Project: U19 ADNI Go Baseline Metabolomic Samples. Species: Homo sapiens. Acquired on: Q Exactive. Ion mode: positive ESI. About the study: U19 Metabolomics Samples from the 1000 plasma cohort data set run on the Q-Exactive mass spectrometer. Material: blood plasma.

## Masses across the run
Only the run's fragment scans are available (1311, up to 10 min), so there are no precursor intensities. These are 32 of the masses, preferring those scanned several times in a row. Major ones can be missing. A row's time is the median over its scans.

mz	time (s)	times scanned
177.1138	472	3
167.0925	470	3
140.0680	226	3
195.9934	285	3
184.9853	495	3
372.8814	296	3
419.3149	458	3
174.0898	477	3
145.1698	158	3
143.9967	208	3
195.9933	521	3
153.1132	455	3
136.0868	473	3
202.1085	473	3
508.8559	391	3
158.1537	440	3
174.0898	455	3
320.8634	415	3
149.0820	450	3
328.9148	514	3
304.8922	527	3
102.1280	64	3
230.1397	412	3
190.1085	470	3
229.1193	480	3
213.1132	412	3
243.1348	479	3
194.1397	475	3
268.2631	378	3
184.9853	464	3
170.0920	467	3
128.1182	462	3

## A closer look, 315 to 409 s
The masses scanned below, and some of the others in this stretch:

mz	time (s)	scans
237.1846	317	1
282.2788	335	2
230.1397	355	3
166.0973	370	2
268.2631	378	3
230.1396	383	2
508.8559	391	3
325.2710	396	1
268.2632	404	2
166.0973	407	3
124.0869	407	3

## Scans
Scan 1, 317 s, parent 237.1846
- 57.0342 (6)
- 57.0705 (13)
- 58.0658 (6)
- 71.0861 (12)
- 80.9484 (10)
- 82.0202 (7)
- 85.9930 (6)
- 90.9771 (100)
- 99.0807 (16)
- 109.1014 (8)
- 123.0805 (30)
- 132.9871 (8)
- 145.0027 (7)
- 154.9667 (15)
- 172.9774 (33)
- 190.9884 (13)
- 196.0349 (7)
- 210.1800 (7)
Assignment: Likely formula C15H24O2 ([M+H]+, ion C15H25O2+). Much of the strong signal is not assigned to this ion.

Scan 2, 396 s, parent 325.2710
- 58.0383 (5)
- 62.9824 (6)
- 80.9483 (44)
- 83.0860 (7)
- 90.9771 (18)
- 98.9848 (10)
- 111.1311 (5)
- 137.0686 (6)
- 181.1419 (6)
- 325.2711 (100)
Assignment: Composition C18H38NaO3+; not identified further. Another ion of the same compound would help confirm this.

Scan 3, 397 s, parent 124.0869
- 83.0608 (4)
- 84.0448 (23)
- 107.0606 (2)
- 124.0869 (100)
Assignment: Tentative composition C6H10N3+.

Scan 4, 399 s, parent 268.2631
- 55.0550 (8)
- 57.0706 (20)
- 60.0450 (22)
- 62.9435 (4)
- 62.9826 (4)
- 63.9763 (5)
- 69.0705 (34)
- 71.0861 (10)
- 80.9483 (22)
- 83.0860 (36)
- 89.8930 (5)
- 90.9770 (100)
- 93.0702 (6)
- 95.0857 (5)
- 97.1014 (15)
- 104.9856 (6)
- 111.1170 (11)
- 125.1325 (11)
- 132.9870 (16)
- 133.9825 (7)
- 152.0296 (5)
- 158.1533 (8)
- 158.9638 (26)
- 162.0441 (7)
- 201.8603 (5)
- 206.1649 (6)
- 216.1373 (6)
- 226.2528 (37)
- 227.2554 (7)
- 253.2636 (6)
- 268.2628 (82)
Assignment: Tentative composition C17H34NO+. Estimated probability 0.80.
Structure candidates for C17H33NO [M+H]+, most likely first: 0.37 N-[(E)-pentadec-2-enyl]acetamide, CCCCCCCCCCCCC=CCNC(C)=O; 0.63 not listed
Peak formulas, by exact mass: 55.0550 = C4H7+; 57.0706 = C4H9+; 60.0450 = C2H6NO+; 69.0705 = C5H9+ (loss of C12H25NO); 71.0861 = C5H11+ (loss of C12H23NO); 83.0860 = C6H11+ (loss of C11H23NO); 93.0702 = C7H9+; 95.0857 = C7H11+ (loss of C10H23NO); 97.1014 = C7H13+ (loss of C10H21NO); 111.1170 = C8H15+ (loss of C9H19NO); 125.1325 = C9H17+ (loss of C8H17NO); 158.1533 = C9H20NO+ (loss of C8H14); 226.2528 = C15H32N+ (loss of C2H2O); 268.2628 = precursor

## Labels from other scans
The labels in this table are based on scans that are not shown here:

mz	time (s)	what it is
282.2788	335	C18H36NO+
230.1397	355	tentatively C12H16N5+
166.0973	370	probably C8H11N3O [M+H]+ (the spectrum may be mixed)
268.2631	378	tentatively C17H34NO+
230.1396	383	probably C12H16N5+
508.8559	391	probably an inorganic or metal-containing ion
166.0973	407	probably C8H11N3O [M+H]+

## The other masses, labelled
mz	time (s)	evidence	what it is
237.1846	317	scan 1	probably C15H24O2 [M+H]+ (the spectrum may be mixed)
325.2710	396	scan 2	probably C18H38NaO3+
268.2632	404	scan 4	tentatively C17H34NO+
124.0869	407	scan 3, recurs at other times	tentatively C6H10N3+ (perhaps background, or a peak's tail)